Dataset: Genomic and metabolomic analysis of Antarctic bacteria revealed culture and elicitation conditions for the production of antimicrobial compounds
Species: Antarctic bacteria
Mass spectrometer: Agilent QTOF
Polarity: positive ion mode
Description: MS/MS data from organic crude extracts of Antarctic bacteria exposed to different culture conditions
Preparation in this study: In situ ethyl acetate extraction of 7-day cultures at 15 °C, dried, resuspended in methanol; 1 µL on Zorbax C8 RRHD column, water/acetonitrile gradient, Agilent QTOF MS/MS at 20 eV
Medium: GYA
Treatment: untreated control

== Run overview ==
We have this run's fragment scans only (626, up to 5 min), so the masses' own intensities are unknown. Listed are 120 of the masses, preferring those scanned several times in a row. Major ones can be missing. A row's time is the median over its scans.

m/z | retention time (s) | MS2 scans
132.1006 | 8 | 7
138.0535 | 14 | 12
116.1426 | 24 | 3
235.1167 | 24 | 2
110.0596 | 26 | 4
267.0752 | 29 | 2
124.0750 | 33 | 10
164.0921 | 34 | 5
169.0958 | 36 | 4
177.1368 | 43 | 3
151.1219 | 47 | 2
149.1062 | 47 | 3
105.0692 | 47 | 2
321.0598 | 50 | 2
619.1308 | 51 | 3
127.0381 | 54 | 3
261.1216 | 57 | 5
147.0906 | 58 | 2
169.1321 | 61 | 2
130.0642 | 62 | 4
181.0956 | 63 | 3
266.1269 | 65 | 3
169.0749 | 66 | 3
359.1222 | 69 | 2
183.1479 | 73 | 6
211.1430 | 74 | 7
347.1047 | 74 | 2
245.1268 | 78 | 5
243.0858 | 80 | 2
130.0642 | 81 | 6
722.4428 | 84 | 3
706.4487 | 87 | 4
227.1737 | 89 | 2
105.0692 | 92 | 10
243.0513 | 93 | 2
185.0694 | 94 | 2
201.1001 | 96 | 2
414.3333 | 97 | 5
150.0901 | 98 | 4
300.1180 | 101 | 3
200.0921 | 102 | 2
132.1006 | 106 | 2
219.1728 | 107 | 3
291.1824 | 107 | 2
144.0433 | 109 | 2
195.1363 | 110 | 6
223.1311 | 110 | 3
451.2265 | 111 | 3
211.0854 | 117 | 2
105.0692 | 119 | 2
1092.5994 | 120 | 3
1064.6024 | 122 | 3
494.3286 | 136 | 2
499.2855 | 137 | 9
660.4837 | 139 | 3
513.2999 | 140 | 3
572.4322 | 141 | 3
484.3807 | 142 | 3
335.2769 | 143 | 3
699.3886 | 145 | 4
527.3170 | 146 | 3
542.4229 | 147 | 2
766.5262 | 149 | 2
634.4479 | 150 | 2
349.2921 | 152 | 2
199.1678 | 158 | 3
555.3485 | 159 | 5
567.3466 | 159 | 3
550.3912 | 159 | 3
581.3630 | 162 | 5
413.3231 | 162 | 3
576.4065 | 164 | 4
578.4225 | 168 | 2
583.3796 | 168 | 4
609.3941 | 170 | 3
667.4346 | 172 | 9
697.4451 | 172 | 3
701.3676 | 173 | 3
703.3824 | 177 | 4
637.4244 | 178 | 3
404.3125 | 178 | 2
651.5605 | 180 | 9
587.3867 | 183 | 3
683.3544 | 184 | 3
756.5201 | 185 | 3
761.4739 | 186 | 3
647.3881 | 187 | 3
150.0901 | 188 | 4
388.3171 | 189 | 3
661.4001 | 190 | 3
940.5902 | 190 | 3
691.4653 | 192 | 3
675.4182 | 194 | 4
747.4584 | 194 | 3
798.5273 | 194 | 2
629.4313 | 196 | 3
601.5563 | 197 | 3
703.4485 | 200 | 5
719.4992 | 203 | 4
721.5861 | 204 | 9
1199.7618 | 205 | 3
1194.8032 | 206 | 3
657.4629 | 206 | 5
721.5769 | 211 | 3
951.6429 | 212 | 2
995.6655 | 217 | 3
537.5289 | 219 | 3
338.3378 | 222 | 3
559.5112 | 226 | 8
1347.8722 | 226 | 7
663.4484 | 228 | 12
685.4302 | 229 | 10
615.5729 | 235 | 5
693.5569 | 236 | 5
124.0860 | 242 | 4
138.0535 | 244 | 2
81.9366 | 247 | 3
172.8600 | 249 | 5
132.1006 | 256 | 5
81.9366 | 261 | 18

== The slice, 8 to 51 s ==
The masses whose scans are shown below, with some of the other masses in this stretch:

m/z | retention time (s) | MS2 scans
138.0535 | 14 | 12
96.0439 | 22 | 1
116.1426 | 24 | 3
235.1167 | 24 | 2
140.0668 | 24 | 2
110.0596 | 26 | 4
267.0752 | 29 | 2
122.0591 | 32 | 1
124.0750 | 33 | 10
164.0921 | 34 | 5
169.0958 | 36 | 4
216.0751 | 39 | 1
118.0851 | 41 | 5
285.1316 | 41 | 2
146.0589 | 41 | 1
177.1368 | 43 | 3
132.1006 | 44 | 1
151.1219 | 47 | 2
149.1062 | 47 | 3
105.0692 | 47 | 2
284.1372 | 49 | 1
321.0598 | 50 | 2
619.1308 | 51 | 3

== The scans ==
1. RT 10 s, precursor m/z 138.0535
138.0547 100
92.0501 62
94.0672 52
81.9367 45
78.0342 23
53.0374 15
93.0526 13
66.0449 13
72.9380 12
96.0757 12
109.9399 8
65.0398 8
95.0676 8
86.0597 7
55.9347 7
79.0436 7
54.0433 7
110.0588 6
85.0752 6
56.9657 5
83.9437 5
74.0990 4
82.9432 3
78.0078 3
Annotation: Ion formula C7H8NO2+; adduct and structure open.

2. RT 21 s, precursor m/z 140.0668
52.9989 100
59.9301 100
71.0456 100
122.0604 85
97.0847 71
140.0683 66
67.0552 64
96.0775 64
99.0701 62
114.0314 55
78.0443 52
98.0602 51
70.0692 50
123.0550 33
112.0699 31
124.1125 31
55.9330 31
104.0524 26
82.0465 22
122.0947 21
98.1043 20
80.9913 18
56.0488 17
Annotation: Ion formula probably C5H11NNaO2+. A better scan would help confirm this. Some main peaks are unassigned, so the spectrum may be mixed.

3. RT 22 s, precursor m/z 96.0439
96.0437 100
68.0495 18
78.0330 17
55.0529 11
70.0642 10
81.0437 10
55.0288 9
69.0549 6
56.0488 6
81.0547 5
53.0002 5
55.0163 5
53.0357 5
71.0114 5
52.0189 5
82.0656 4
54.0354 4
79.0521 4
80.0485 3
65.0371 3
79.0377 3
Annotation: C5H6NO+; most likely C5H5NO as [M+H]+. No structure assigned.

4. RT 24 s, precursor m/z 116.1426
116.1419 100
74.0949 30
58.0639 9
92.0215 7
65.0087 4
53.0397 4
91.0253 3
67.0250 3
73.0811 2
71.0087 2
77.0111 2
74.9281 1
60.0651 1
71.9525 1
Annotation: C7H18N+; most likely C7H17N as [M+H]+. No structure assigned. Likely class: Organonitrogen compounds.
Assigned peaks: m/z 116.1419 C7H18N+ precursor | m/z 74.0949 C4H12N+ | m/z 58.0639 C3H8N+

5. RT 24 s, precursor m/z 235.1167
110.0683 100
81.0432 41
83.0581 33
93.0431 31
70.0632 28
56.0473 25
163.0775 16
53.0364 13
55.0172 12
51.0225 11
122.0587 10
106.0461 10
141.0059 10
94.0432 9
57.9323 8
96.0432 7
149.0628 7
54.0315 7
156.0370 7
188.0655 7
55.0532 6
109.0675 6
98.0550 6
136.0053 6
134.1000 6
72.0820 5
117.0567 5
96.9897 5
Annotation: Ion formula probably C11H15N4O2+. Some main peaks are unassigned, so the spectrum may be mixed.

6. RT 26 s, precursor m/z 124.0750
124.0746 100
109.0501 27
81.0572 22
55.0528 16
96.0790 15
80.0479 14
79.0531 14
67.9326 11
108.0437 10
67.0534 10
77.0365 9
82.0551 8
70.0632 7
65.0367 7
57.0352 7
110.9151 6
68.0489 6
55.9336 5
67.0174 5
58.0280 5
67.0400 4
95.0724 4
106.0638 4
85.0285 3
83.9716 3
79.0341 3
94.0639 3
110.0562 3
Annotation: Ion formula C7H10NO+; adduct and structure open.
Assigned peaks: m/z 124.0746 C7H10NO+ precursor | m/z 108.0437 C6H6NO+ | m/z 106.0638 C7H8N+ | m/z 96.0790 C6H10N+ | m/z 94.0639 C6H8N+ | m/z 80.0479 C5H6N+ | m/z 79.0531 C6H7+ | m/z 68.0489 C4H6N+ | m/z 67.0534 C5H7+ | m/z 67.0174 C4H3O+ | m/z 58.0280 C2H4NO+ | m/z 55.0528 C4H7+

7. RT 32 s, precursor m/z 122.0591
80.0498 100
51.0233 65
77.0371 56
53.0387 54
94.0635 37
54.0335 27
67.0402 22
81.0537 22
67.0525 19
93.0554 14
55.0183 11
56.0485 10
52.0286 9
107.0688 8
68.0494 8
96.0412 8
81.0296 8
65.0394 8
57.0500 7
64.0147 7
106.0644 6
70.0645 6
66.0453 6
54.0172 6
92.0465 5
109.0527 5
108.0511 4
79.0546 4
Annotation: Ion formula C7H8NO+; adduct and structure open.
Assigned peaks: m/z 94.0635 C6H8N+ | m/z 80.0498 C5H6N+ | m/z 79.0546 C6H7+ | m/z 77.0371 C6H5+ | m/z 68.0494 C4H6N+ | m/z 67.0525 C5H7+ | m/z 65.0394 C5H5+ | m/z 56.0485 C3H6N+ | m/z 55.0183 C3H3O+ | m/z 54.0335 C3H4N+ | m/z 53.0387 C4H5+ | m/z 51.0233 C4H3+

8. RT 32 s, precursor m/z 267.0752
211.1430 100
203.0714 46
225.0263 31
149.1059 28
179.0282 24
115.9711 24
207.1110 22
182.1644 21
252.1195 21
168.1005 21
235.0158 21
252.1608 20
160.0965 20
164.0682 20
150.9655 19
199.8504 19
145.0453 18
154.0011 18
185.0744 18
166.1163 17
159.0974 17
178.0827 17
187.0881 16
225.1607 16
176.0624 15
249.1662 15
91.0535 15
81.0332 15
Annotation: Ion formula probably C10H16N2NaO3S+. A better scan would help confirm this. Some main peaks are unassigned, so the spectrum may be mixed.

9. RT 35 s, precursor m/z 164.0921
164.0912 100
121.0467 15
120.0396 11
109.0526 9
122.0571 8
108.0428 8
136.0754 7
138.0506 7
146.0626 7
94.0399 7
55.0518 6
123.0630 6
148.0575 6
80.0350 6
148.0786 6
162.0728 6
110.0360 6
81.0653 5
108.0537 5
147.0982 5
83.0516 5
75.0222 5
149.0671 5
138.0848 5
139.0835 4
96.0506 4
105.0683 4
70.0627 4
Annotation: Ion formula probably C7H10N5+.

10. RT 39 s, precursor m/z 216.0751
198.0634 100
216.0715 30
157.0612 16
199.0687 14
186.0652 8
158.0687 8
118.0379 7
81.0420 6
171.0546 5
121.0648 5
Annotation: Ion formula probably C11H10N3O2+.

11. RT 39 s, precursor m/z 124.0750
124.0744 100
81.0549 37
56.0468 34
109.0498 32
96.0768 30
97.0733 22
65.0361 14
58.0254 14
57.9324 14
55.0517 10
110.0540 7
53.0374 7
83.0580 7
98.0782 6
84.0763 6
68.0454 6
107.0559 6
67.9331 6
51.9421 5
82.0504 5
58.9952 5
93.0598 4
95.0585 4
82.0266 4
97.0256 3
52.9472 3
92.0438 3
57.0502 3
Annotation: Ion formula probably C7H10NO+. Some main peaks are unassigned, so the spectrum may be mixed.

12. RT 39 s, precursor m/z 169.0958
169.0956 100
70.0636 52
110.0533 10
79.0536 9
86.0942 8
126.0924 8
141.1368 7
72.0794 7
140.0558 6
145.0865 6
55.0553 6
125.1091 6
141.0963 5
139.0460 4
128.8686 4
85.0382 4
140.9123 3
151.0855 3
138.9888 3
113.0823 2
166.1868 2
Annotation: C8H13N2O2+; most likely C8H12N2O2 as [M+H]+. No structure assigned.
Assigned peaks: m/z 169.0956 C8H13N2O2+ precursor | m/z 151.0855 C8H11N2O+ | m/z 126.0924 C7H12NO+ | m/z 85.0382 C3H5N2O+ | m/z 79.0536 C6H7+ | m/z 72.0794 C4H10N+ | m/z 70.0636 C4H8N+ | m/z 55.0553 C4H7+

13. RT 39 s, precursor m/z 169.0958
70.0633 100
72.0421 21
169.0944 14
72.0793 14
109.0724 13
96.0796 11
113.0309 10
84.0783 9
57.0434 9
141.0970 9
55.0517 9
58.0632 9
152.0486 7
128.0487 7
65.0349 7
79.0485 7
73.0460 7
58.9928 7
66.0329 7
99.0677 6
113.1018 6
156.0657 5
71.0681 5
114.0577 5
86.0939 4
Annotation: C8H13N2O2+; most likely C8H12N2O2 as [M+H]+. No structure assigned.
Assigned peaks: m/z 96.0796 C6H10N+ | m/z 72.0793 C4H10N+ | m/z 70.0633 C4H8N+ | m/z 66.0329 C4H4N+ | m/z 57.0434 C2H5N2+
Structure candidates for C8H12N2O2 [M+H]+, most likely first: Cyclo(-Ala-Pro), CC1N=C(O)C2CCCN2C1=O 21% | not listed 79%

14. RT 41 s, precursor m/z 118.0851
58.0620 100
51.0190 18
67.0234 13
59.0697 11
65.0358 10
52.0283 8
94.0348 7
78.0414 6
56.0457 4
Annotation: Ion formula probably C5H12NO2+. Some main peaks are unassigned, so the spectrum may be mixed.

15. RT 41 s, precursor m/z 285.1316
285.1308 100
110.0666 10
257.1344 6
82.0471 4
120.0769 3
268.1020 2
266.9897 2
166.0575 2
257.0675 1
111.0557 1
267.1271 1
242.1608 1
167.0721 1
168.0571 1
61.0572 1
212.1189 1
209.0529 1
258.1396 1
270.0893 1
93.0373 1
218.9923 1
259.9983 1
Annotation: Ion formula C15H17N4O2+; adduct and structure open. A better scan would help confirm this.

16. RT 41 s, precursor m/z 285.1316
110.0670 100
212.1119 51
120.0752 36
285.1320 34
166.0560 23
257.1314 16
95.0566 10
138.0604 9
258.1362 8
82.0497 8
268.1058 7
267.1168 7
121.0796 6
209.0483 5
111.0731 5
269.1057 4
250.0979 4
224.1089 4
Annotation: Ion formula probably C15H17N4O2+. A better scan would help confirm this. Some main peaks are unassigned, so the spectrum may be mixed.

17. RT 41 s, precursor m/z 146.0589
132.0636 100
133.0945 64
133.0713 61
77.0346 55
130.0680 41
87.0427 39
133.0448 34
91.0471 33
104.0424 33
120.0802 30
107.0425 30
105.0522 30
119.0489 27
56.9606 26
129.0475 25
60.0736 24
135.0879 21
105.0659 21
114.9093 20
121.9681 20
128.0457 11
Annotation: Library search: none. No confident formula. Neutral losses: HCN to 119.0489.

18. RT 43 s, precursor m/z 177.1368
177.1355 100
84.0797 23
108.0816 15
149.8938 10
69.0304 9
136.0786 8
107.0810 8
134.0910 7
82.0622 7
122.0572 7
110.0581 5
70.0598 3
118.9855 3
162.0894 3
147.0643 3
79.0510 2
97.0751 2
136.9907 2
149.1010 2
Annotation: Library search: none. No confident formula. Low-mass fragments fit 84.0797 C5H10N+. Possible markers: 84.0797 (lysine or pipecolate immonium).

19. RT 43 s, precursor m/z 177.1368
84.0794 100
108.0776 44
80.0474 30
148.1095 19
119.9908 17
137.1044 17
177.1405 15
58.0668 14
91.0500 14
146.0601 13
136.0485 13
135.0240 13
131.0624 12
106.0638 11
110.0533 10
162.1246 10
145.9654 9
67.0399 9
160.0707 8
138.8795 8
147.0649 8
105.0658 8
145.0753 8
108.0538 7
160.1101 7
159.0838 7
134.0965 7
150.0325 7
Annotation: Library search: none. No confident formula. Low-mass fragments fit 134.0965 C9H12N+, 84.0794 C5H10N+. Possible markers: 84.0794 (lysine or pipecolate immonium).

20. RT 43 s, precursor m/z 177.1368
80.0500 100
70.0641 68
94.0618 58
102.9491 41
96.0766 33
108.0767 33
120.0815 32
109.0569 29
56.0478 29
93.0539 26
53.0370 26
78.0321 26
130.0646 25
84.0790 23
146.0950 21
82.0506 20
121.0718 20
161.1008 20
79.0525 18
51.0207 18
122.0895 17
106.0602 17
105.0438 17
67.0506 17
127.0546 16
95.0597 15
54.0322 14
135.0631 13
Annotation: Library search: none. No confident formula. Neutral losses: CH5N to 146.0950. Low-mass fragments fit 84.0790 C5H10N+, 70.0641 C4H8N+, 56.0478 C3H6N+, 54.0322 C3H4N+. Possible markers: 84.0790 (lysine or pipecolate immonium), 70.0641 (proline immonium).

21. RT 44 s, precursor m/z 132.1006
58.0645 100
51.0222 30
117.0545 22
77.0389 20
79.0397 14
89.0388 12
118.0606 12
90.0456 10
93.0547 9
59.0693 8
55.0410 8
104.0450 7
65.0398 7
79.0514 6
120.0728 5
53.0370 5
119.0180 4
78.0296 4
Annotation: Ion formula C6H14NO2+; adduct and structure open. A better scan would help confirm this.
Assigned peaks: m/z 65.0398 C5H5+ | m/z 58.0645 C3H8N+ | m/z 53.0370 C4H5+ | m/z 51.0222 C4H3+

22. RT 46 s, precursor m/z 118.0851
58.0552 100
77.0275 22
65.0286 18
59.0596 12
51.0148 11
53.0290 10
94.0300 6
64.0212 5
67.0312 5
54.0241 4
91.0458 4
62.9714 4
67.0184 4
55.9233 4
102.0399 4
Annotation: Ion formula probably C5H12NO2+. A better scan would help confirm this. Some main peaks are unassigned, so the spectrum may be mixed.

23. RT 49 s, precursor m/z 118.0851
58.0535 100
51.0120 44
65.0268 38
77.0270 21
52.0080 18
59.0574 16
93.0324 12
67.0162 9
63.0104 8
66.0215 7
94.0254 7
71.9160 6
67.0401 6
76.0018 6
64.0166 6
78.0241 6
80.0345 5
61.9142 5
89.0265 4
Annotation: Ion formula probably C5H12NO2+. A better scan would help confirm this. Some main peaks are unassigned, so the spectrum may be mixed.

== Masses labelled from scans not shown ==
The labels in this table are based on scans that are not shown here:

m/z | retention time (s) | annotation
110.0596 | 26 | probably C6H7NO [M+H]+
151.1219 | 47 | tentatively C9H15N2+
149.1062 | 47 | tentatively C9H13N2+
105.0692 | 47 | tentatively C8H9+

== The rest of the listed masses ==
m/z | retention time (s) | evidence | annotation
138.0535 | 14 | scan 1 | probably C7H8NO2+
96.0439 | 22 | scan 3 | probably C5H5NO [M+H]+
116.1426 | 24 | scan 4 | probably C7H17N [M+H]+
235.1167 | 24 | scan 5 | tentatively C11H15N4O2+ (the spectrum may be mixed)
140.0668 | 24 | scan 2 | tentatively C5H11NNaO2+ (the spectrum may be mixed)
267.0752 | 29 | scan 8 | tentatively C10H16N2NaO3S+ (the spectrum may be mixed)
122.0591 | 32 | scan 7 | C7H8NO+
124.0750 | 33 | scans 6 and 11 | C7H10NO+
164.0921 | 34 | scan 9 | tentatively C7H10N5+
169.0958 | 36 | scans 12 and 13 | probably C8H12N2O2 [M+H]+
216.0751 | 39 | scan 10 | tentatively C11H10N3O2+
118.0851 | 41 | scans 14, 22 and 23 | tentatively C5H12NO2+ (the spectrum may be mixed)
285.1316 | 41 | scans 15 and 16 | probably C15H17N4O2+
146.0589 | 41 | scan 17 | unknown
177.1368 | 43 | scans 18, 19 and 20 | unknown
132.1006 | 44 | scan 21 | probably C6H14NO2+
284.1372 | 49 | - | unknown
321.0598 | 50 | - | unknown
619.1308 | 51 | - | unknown